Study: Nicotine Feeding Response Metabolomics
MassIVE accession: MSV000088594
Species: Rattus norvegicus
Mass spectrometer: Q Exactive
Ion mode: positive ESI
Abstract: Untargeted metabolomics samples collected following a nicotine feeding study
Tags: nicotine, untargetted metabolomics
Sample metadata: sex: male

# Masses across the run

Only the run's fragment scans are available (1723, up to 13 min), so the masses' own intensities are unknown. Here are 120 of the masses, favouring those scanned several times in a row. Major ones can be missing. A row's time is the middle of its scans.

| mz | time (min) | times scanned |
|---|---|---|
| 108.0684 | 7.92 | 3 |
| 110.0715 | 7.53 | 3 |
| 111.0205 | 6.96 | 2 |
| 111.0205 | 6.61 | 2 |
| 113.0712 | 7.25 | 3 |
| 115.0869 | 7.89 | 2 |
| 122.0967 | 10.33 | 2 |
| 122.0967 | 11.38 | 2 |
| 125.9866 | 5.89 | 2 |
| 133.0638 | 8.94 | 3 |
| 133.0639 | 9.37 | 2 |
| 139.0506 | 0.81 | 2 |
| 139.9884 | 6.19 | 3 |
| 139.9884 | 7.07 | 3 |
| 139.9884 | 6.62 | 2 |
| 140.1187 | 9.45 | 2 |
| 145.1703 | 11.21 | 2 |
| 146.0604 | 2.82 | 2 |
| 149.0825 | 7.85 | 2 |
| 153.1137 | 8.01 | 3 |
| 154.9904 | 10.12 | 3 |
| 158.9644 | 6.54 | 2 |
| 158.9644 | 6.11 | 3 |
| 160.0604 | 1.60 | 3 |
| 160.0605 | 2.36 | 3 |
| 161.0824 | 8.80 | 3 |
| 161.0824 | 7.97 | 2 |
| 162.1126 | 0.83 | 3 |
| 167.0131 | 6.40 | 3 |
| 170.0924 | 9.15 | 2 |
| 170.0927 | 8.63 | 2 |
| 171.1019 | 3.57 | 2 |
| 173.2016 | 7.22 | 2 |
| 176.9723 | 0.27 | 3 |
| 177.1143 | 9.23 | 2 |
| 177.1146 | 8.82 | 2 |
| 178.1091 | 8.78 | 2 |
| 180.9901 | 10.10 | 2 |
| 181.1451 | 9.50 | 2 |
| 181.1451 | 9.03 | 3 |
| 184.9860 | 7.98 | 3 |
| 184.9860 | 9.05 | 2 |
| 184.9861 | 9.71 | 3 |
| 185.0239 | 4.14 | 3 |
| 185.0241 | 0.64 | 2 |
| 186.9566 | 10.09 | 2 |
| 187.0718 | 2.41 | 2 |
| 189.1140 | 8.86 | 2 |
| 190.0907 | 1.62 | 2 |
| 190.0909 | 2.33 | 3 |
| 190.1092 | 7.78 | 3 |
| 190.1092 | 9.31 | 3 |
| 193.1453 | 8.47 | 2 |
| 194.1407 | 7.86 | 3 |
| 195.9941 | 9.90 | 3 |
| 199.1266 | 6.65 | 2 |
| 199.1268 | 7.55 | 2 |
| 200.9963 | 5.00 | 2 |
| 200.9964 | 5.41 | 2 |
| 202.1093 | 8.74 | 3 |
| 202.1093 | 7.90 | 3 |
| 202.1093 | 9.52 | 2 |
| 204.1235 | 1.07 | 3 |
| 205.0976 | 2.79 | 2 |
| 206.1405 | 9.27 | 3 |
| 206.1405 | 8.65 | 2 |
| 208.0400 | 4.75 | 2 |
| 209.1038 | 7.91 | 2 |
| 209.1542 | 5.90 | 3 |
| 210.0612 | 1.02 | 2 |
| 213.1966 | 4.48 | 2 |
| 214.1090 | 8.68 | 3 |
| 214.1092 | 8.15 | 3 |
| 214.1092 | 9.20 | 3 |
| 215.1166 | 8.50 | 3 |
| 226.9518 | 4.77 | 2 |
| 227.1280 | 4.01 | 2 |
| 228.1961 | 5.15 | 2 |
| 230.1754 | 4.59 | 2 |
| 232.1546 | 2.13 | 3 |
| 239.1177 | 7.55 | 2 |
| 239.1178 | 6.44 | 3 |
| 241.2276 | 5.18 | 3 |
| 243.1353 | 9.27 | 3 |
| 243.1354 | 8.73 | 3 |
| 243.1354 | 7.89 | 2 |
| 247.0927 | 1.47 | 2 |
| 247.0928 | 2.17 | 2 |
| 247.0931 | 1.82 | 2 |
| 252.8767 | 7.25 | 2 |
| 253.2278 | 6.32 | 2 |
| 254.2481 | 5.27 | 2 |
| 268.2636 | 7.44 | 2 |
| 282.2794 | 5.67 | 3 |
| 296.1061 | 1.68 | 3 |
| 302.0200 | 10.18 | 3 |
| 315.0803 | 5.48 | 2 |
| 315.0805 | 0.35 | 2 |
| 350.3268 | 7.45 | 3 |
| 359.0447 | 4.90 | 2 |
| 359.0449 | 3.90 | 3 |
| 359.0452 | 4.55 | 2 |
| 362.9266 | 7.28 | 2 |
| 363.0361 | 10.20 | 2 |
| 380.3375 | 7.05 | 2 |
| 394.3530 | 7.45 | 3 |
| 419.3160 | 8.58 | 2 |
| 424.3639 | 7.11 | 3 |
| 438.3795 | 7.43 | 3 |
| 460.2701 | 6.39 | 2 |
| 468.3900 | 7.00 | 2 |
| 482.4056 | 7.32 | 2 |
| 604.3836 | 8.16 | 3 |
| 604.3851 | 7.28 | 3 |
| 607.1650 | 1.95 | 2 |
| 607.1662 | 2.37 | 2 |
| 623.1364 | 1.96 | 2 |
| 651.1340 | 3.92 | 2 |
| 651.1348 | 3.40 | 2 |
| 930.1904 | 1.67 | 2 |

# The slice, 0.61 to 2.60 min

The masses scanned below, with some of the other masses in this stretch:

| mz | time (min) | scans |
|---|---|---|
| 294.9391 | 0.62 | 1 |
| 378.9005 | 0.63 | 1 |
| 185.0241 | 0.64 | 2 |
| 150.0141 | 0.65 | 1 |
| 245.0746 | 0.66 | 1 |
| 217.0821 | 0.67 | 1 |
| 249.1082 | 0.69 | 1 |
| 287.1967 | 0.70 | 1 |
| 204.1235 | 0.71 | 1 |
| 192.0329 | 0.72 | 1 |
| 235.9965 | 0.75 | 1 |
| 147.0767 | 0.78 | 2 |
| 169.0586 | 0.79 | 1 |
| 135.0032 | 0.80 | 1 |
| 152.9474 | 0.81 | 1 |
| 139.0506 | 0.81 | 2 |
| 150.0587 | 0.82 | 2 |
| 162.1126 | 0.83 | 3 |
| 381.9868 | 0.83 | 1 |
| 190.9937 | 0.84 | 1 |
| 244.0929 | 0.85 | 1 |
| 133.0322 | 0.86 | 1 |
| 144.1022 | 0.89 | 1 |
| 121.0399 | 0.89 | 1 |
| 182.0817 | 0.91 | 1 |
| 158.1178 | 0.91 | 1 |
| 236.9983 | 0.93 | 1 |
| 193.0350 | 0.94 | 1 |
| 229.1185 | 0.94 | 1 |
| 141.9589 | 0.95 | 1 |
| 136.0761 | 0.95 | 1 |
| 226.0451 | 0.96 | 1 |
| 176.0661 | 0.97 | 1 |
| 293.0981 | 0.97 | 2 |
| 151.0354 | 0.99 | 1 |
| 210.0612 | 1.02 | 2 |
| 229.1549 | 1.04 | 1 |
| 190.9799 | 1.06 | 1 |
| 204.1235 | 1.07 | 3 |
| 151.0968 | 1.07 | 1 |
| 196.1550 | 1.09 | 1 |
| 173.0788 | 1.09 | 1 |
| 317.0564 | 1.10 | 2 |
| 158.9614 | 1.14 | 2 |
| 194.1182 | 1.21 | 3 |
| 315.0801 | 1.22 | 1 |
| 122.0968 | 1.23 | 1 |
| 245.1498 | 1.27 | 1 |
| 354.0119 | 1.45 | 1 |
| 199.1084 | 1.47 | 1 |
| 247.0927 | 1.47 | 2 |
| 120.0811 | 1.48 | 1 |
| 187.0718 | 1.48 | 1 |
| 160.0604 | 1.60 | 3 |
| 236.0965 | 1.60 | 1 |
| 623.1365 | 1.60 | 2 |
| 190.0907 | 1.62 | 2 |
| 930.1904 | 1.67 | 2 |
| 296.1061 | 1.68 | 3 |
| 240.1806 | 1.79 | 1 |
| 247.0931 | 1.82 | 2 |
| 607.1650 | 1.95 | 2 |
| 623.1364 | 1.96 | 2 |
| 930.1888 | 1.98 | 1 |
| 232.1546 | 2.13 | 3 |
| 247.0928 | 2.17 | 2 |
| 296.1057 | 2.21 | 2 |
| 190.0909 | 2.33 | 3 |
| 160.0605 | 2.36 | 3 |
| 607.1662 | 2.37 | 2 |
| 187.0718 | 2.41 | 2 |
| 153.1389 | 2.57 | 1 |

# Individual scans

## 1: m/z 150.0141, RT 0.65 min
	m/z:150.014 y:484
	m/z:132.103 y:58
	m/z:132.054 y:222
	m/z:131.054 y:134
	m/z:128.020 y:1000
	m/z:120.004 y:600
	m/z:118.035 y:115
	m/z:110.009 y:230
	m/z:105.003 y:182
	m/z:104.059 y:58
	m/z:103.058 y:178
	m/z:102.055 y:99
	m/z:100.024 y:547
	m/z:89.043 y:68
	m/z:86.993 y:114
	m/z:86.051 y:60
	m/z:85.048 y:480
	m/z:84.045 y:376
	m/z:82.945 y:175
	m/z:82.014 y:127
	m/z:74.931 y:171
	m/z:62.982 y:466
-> Precursor loses CH2O to 120.004. Formula: undetermined. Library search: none.

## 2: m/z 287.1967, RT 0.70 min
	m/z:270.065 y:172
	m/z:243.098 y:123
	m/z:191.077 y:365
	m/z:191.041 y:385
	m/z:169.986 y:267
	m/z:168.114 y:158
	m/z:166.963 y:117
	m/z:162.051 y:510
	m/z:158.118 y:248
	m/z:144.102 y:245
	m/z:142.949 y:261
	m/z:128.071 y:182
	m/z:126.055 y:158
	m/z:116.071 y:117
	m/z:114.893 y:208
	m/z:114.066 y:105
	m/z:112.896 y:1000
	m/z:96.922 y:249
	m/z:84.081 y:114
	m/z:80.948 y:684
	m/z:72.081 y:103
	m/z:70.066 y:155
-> By mass alone: 158.118 C8H16NO2+, 144.102 C7H14NO2+, 128.071 C6H10NO2+, 126.055 C6H8NO2+, 70.066 C4H8N+. Possible markers: 70.066 (proline immonium). Formula: undetermined. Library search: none.

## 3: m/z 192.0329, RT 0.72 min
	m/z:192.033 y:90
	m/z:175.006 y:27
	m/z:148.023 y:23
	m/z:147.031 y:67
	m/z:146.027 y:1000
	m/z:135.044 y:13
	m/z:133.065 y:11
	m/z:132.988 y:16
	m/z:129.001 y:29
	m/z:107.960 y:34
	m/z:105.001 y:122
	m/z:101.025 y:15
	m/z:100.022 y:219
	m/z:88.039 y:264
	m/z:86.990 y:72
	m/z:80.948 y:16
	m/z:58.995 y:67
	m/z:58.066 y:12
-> Precursor loses CH2O2 to 146.027. [M+H]+ of C6H9NO4S; best candidate, uncertain: 2-methyl-1,3-thiazolidine-2,4-dicarboxylic acid, CC1(C(=O)O)NC(C(=O)O)CS1.
Ranked candidates for C6H9NO4S [M+H]+:
- 2-methyl-1,3-thiazolidine-2,4-dicarboxylic acid, CC1(C(=O)O)NC(C(=O)O)CS1: 0.50
- 2-(carboxymethyl)-1,3-thiazolidine-4-carboxylic acid, O=C(O)CC1NC(C(=O)O)CS1: 0.08
- 2-methyl-1,3-thiazolidine-2,5-dicarboxylic acid, CC1(C(=O)O)NCC(C(=O)O)S1: 0.05
- thiomorpholine-3,5-dicarboxylic acid, O=C(O)C1CSCC(C(=O)O)N1: 0.04
- something else: 0.33

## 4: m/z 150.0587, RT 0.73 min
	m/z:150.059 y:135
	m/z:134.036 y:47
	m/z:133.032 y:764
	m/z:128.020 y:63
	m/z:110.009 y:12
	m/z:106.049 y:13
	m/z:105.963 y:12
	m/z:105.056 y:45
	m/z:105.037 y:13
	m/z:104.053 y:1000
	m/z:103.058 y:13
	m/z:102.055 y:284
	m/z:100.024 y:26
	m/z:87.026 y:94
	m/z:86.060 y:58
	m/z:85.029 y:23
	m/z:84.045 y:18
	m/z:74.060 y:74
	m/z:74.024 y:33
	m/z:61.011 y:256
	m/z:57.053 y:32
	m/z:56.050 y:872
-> Neutral formula C5H11NO2S ([M+H]+); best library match Methionine, SMILES C(=O)(O)C(N)CCSC.

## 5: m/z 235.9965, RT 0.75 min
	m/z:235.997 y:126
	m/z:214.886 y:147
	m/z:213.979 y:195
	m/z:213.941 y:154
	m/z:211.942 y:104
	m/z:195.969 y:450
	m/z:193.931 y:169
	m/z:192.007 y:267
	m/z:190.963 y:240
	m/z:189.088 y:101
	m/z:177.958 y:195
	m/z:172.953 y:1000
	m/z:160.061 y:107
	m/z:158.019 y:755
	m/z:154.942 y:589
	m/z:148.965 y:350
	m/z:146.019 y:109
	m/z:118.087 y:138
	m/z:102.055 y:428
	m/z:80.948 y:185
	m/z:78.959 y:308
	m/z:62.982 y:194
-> Appears at about the same time as scan 3, and together they fit one molecule, C6H9NO4S, as [M+H]+ there and [M+2Na-H]+ here. From this scan alone: Reads as inorganic or metal-containing ion.

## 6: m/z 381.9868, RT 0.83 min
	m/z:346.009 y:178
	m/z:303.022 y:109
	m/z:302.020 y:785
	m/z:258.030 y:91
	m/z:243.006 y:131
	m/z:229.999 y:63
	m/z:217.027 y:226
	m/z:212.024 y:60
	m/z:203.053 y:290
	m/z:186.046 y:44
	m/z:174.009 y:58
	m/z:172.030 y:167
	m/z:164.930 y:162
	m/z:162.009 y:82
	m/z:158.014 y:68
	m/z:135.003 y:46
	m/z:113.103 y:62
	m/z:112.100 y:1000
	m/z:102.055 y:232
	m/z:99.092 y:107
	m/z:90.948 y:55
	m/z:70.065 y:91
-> Reads as iron adduct ion (FeC13H12NO9+).

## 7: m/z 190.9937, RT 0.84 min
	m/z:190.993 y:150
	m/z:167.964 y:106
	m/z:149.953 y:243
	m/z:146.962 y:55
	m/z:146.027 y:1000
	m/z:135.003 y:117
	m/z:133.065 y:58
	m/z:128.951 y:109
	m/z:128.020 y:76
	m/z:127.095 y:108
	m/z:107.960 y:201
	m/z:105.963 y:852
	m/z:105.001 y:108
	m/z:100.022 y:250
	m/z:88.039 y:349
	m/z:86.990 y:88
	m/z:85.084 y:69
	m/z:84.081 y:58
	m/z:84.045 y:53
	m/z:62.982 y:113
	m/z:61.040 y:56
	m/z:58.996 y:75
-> Formula: undetermined. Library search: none.

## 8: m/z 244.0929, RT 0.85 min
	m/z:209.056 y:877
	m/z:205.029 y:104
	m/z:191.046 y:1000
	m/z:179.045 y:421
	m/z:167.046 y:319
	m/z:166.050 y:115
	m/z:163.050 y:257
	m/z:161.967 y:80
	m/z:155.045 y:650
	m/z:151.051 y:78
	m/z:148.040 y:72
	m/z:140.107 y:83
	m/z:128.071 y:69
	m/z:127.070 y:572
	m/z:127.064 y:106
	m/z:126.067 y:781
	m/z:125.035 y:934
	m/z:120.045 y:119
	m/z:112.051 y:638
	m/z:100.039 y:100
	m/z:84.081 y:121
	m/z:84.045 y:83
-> Precursor loses H2O + NH3 to 209.056, C5H8O4 to 112.051. Tentatively NCC1OC(c2c[nH]c(=O)[nH]c2=O)C(O)C1O or a related isomer (C9H13N3O5, [M+H]+).
Ranked candidates for C9H13N3O5 [M+H]+:
- NCC1OC(c2c[nH]c(=O)[nH]c2=O)C(O)C1O: 0.32
- O=c1[nH]cc(C2NC(CO)C(O)C2O)c(=O)[nH]1: 0.10
- something else: 0.58

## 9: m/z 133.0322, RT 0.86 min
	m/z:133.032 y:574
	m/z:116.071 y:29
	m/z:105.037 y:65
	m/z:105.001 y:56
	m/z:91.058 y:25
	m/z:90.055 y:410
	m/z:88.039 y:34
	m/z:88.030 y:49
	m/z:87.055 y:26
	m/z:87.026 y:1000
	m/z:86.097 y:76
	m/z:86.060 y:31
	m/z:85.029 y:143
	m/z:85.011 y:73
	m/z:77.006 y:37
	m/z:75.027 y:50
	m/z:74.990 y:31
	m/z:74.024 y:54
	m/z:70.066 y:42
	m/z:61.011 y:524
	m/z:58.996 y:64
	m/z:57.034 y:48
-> Comes out with scan 4, and the two masses fit one molecule, C5H11NO2S, as [M+H]+ there and [M+H-NH3]+ here. From this scan alone: Precursor loses CH2O2 to 87.026, CH4S to 85.029. [M+H]+ of C5H8O2S; best candidate, uncertain: 3-methylsulfanyloxolan-2-one, CSC1CCOC1=O.
Ranked candidates for C5H8O2S [M+H]+:
- 3-methylsulfanyloxolan-2-one, CSC1CCOC1=O: 0.56
- something else: 0.44

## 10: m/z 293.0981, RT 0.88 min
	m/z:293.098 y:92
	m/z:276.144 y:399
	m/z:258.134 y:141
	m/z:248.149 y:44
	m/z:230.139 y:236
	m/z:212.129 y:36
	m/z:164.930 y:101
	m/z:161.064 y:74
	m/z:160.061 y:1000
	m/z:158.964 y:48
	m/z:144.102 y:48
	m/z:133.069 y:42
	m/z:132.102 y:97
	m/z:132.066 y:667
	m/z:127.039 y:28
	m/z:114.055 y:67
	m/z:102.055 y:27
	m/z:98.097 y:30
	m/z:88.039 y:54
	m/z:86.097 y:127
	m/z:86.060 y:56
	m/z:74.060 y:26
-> Likely EDTA, O=C(O)CN(CCN(CC(=O)O)CC(=O)O)CC(=O)O (C10H16N2O8, [M+H]+).
Ranked candidates for C10H16N2O8 [M+H]+:
- EDTA, O=C(O)CN(CCN(CC(=O)O)CC(=O)O)CC(=O)O: 0.85
- something else: 0.15

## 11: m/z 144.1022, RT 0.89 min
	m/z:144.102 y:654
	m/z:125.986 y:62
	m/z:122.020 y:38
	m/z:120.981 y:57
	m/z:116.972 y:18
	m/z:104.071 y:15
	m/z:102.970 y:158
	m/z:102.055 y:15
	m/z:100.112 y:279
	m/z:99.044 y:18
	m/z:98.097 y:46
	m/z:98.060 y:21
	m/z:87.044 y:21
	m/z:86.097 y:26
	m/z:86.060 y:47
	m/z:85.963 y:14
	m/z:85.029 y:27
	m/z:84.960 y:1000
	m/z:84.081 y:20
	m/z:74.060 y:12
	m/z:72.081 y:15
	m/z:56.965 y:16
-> Precursor loses CO2 to 100.112. Tentative composition C7H14NO2+. Much of the strong signal is not assigned to this ion.

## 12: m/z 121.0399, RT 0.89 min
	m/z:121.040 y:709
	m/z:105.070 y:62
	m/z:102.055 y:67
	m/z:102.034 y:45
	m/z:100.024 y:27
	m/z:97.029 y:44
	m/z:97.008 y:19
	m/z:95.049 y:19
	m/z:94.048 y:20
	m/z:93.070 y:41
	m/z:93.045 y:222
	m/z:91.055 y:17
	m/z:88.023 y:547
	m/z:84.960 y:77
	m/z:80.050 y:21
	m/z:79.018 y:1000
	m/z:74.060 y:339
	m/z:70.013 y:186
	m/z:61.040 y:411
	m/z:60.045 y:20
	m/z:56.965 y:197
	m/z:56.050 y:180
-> Precursor loses CO to 93.045. Tentative composition C6H5N2O+.

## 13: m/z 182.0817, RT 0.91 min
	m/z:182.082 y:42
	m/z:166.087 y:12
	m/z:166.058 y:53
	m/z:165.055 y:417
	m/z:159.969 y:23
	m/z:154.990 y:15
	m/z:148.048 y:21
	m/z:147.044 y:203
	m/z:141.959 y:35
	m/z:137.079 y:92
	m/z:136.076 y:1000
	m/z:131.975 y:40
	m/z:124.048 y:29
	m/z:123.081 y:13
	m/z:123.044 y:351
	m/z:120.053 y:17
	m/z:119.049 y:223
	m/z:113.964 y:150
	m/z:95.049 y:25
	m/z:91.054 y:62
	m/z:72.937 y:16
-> [M+H]+ of Tyrosine (C9H11NO3); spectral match. NC(Cc1ccc(O)cc1)C(=O)O

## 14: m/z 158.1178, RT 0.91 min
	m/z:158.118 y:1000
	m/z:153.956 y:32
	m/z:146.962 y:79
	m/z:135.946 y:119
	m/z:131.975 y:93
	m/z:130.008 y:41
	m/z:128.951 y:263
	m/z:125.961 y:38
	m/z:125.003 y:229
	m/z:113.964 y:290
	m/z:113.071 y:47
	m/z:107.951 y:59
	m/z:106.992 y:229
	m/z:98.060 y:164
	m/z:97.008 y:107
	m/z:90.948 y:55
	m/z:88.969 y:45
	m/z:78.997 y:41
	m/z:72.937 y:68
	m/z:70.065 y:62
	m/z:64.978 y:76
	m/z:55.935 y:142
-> The ion is C8H16NO2+. Much of the strong signal is not assigned to this ion.

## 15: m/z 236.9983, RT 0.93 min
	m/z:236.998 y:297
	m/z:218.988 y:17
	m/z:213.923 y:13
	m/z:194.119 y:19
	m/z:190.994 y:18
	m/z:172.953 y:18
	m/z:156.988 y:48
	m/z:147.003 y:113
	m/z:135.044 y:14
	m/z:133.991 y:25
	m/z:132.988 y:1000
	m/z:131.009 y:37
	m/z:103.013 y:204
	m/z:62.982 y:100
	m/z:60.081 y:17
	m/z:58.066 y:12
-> Reads as inorganic or metal-containing ion. A better scan would help confirm this.

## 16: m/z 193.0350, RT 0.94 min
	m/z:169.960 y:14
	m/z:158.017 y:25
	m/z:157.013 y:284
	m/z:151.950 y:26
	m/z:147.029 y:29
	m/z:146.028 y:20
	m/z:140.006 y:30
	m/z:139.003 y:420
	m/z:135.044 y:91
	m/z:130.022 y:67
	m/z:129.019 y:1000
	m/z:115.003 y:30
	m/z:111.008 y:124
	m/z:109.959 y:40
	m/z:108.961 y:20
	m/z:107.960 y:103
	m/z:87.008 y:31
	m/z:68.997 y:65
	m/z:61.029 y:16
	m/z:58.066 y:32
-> Citric acid, C6H8O7, [M+H]+, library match (level 2). SMILES O=C(O)CC(O)(CC(=O)O)C(=O)O

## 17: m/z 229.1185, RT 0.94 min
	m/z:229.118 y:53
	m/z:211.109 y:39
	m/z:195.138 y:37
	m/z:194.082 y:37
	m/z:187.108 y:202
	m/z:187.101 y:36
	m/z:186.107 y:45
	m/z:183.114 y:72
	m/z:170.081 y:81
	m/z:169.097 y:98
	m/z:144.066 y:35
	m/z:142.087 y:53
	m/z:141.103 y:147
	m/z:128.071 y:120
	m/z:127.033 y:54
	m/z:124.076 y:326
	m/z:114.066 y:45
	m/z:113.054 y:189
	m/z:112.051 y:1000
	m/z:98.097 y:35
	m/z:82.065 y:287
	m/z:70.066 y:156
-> Precursor loses C2H2O to 187.108. The ion is C10H17N2O4+. Class: Carboxylic acids and derivatives.
Ranked candidates for C10H16N2O4 [M+H]+:
- CC(=O)NCC=CCC(NC(C)=O)C(=O)O (in silico): 0.14
- something else: 0.86

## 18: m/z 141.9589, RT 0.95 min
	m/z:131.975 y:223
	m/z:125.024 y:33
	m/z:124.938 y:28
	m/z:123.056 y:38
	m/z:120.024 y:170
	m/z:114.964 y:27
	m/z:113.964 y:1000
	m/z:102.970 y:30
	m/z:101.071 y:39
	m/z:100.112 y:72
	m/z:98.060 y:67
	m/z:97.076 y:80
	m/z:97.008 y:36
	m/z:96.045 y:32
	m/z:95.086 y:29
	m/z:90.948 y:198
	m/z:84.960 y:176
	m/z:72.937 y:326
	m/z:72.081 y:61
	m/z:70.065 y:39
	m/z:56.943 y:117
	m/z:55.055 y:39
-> Reads as inorganic or metal-containing ion.

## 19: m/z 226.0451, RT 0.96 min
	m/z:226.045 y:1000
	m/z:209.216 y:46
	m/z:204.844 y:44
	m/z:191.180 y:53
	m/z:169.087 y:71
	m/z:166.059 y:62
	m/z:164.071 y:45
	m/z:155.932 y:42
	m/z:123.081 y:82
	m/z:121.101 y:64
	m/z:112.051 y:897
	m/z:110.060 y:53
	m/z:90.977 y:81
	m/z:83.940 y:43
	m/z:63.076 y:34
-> Appears at about the same time as scan 13, and together they fit one molecule, C9H11NO3, as [M+H]+ there and [M+2Na-H]+ here. Without that clue: By mass alone: 112.051 C4H6N3O+. Formula: undetermined. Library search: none.

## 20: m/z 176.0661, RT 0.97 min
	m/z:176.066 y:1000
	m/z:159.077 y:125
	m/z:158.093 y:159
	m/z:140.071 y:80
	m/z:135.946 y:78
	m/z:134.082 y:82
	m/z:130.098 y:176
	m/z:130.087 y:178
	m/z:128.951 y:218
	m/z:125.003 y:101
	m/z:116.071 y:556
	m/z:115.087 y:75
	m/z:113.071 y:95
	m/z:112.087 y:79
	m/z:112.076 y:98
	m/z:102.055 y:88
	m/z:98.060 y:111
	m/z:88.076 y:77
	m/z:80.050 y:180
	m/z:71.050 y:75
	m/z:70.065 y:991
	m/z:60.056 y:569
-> By mass alone: 113.071 C5H9N2O+, 102.055 C4H8NO2+, 98.060 C5H8NO+. Formula: undetermined. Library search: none.

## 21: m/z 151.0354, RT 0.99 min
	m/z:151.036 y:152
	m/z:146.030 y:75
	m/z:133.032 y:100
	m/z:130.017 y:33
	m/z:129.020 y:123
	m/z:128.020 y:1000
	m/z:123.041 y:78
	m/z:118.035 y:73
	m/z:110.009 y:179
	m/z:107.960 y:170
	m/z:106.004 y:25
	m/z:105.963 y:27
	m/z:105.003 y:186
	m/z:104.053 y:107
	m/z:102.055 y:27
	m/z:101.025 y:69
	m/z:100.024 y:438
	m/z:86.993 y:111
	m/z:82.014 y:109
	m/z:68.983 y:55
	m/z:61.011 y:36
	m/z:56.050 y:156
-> Reads as magnesium adduct ion (MgC5H7N2O2+).

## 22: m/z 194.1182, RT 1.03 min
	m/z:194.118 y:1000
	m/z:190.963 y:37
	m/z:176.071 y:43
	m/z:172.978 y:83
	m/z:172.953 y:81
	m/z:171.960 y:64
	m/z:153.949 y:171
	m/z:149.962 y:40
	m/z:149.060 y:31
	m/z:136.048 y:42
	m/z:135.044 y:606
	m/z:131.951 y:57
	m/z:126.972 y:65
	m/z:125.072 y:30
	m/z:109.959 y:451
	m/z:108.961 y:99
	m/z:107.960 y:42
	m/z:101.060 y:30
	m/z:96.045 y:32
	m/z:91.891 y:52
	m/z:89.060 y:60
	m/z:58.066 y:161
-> Precursor loses C3H9N to 135.044. Tentative composition C11H16NO2+.

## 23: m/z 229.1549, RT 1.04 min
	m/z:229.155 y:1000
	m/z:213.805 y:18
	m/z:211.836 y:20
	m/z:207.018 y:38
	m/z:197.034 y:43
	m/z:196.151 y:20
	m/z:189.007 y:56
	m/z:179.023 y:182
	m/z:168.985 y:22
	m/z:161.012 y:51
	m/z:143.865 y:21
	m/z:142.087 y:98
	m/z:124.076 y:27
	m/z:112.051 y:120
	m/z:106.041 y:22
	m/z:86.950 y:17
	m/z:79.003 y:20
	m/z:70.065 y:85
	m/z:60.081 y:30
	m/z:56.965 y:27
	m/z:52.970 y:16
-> Tentative composition C11H21N2O3+.

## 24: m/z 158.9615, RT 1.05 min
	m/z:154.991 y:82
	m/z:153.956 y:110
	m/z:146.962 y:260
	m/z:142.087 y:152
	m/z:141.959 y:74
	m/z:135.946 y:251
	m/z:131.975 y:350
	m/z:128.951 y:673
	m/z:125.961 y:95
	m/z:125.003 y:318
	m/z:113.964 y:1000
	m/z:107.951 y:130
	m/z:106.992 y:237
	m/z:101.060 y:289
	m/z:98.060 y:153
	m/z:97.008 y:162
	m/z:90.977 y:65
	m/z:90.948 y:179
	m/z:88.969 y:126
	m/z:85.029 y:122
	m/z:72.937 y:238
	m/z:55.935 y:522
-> Reads as salt cluster ion.

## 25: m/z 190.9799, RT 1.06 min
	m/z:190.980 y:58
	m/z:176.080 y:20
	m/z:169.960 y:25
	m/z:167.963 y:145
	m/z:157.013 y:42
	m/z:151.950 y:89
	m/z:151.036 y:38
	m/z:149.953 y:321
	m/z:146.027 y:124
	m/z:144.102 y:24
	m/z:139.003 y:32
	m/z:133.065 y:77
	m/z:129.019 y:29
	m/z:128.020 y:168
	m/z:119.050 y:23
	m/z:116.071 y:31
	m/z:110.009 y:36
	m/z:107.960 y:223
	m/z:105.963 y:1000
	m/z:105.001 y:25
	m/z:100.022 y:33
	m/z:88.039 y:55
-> Reads as inorganic or metal-containing ion. A better scan would help confirm this.

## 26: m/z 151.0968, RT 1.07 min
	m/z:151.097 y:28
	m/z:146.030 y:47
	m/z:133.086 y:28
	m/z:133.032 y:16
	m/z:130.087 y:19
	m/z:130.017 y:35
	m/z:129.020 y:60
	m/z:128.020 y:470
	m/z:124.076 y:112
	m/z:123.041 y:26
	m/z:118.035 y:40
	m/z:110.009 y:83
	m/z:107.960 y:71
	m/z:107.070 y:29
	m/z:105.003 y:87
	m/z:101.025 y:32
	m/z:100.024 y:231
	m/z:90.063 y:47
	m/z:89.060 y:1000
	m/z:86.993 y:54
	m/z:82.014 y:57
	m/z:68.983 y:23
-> Likely Triethylene glycol, OCCOCCOCCO (C6H14O4, [M+H]+).
Ranked candidates for C6H14O4 [M+H]+:
- Triethylene glycol, OCCOCCOCCO: 0.78
- something else: 0.22

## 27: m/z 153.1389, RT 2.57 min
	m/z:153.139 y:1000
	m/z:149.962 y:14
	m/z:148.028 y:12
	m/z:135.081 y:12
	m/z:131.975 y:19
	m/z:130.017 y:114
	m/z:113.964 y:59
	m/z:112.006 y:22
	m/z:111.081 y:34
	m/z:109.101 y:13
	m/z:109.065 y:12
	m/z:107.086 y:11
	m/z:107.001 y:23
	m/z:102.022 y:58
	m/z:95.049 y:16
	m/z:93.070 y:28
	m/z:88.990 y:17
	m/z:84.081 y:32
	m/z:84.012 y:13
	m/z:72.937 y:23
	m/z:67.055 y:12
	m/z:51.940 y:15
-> The ion is C9H17N2+. Another ion of the same compound would help confirm this.

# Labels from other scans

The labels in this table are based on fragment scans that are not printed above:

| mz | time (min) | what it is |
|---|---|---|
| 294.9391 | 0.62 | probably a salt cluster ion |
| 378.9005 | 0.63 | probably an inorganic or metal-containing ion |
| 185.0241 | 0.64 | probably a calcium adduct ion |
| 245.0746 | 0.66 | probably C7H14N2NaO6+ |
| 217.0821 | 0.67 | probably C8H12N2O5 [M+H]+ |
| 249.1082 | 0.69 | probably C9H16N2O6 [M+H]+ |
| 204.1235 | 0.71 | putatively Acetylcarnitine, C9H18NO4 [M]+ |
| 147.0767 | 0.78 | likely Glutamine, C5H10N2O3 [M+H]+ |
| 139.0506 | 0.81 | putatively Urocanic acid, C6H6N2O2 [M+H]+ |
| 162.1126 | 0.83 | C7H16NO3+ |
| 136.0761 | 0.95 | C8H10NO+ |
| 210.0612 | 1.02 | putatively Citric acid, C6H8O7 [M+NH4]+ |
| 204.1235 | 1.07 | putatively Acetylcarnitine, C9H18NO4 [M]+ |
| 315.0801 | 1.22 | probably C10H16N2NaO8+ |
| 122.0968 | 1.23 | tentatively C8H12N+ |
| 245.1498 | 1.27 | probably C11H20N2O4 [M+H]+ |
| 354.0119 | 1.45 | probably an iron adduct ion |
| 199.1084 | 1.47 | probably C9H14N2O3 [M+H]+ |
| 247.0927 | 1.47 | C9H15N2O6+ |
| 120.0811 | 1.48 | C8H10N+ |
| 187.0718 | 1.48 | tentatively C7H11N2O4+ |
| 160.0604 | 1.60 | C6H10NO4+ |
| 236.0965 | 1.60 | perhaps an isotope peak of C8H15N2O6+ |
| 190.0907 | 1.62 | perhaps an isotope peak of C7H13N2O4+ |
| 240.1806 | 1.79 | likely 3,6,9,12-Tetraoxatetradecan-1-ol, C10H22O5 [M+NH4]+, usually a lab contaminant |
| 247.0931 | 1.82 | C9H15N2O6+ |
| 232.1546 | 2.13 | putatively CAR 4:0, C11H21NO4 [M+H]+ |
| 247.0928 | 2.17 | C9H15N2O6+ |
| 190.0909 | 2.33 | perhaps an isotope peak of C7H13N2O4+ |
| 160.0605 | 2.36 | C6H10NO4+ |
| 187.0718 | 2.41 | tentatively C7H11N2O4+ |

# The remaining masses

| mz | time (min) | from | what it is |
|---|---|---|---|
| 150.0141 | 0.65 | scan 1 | unassigned |
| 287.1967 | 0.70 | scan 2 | unassigned |
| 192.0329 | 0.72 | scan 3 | tentatively 2-methyl-1,3-thiazolidine-2,4-dicarboxylic acid, C6H9NO4S [M+H]+ |
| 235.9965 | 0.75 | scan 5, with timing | probably [M+2Na-H]+ of the molecule that gives 192.0329 (C6H9NO4S) |
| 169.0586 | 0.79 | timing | probably [M+Na]+ of the molecule that gives 147.0767 (likely Glutamine) |
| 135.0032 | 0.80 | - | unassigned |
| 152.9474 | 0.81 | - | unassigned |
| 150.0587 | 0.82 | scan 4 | putatively Methionine, C5H11NO2S [M+H]+ |
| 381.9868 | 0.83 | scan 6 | probably an iron adduct ion |
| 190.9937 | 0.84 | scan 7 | unassigned |
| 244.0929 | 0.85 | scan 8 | tentatively NCC1OC(c2c[nH]c(=O)[nH]c2=O)C(O)C1O or an isomer, C9H13N3O5 [M+H]+ |
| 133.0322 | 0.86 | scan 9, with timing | tentatively 3-methylsulfanyloxolan-2-one, C5H8O2S [M+H]+, though it may just be [M+H-NH3]+ of the molecule that gives 150.0587 (putatively Methionine) |
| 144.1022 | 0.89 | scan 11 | tentatively C7H14NO2+ (the spectrum may be mixed) |
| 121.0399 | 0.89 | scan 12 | tentatively C6H5N2O+ |
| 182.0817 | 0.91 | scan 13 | putatively Tyrosine, C9H11NO3 [M+H]+ |
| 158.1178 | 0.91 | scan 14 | probably C8H16NO2+ (the spectrum may be mixed) |
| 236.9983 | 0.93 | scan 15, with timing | probably [M+2Na-H]+ of the molecule that gives 193.0350 (putatively Citric acid) |
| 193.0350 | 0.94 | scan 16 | putatively Citric acid, C6H8O7 [M+H]+ |
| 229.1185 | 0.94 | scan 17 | C10H17N2O4+ |
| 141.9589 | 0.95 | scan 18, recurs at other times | probably an inorganic or metal-containing ion (perhaps background, or a peak's tail) |
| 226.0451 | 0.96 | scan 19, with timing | probably [M+2Na-H]+ of the molecule that gives 182.0817 (putatively Tyrosine) |
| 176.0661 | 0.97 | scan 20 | unassigned |
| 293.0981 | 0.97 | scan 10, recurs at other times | likely EDTA, C10H16N2O8 [M+H]+, usually a lab contaminant (perhaps background, or a peak's tail) |
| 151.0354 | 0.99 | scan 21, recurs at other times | probably a magnesium adduct ion (perhaps background, or a peak's tail) |
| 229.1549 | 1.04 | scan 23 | tentatively C11H21N2O3+ |
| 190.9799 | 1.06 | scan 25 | probably an inorganic or metal-containing ion |
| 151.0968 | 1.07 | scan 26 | likely Triethylene glycol, C6H14O4 [M+H]+, usually a lab contaminant |
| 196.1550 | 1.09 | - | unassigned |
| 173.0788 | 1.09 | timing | probably [M+Na]+ of the molecule that gives 151.0968 (likely Triethylene glycol), usually a lab contaminant |
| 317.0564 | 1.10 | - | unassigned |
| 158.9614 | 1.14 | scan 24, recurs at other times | probably a salt cluster ion (perhaps background, or a peak's tail) |
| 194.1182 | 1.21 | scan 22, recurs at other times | tentatively C11H16NO2+ (perhaps background, or a peak's tail) |
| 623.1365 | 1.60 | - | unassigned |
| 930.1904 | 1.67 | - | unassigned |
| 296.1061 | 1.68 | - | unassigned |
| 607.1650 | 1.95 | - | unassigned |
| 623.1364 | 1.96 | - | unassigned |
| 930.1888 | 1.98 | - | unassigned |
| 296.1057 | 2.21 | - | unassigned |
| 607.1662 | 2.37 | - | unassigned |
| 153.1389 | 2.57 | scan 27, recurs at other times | probably C9H17N2+ (perhaps background, or a peak's tail) |

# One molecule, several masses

- At 0.72 min, 2 masses probably come from one molecule, tentatively 2-methyl-1,3-thiazolidine-2,4-dicarboxylic acid (C6H9NO4S): 192.0329 [M+H]+ and 235.9965 [M+2Na-H]+.
- At 0.78 min, 2 masses probably come from one molecule, likely Glutamine (C5H10N2O3): 147.0767 [M+H]+ and 169.0586 [M+Na]+.
- At 0.91 min, 2 masses probably come from one molecule, putatively Tyrosine (C9H11NO3): 182.0817 [M+H]+ and 226.0451 [M+2Na-H]+.
- At 0.94 min, 2 masses probably come from one molecule, putatively Citric acid (C6H8O7): 193.0350 [M+H]+ and 236.9983 [M+2Na-H]+.
- At 1.07 min, 2 masses probably come from one molecule, likely Triethylene glycol (C6H14O4), usually a lab contaminant: 151.0968 [M+H]+ and 173.0788 [M+Na]+.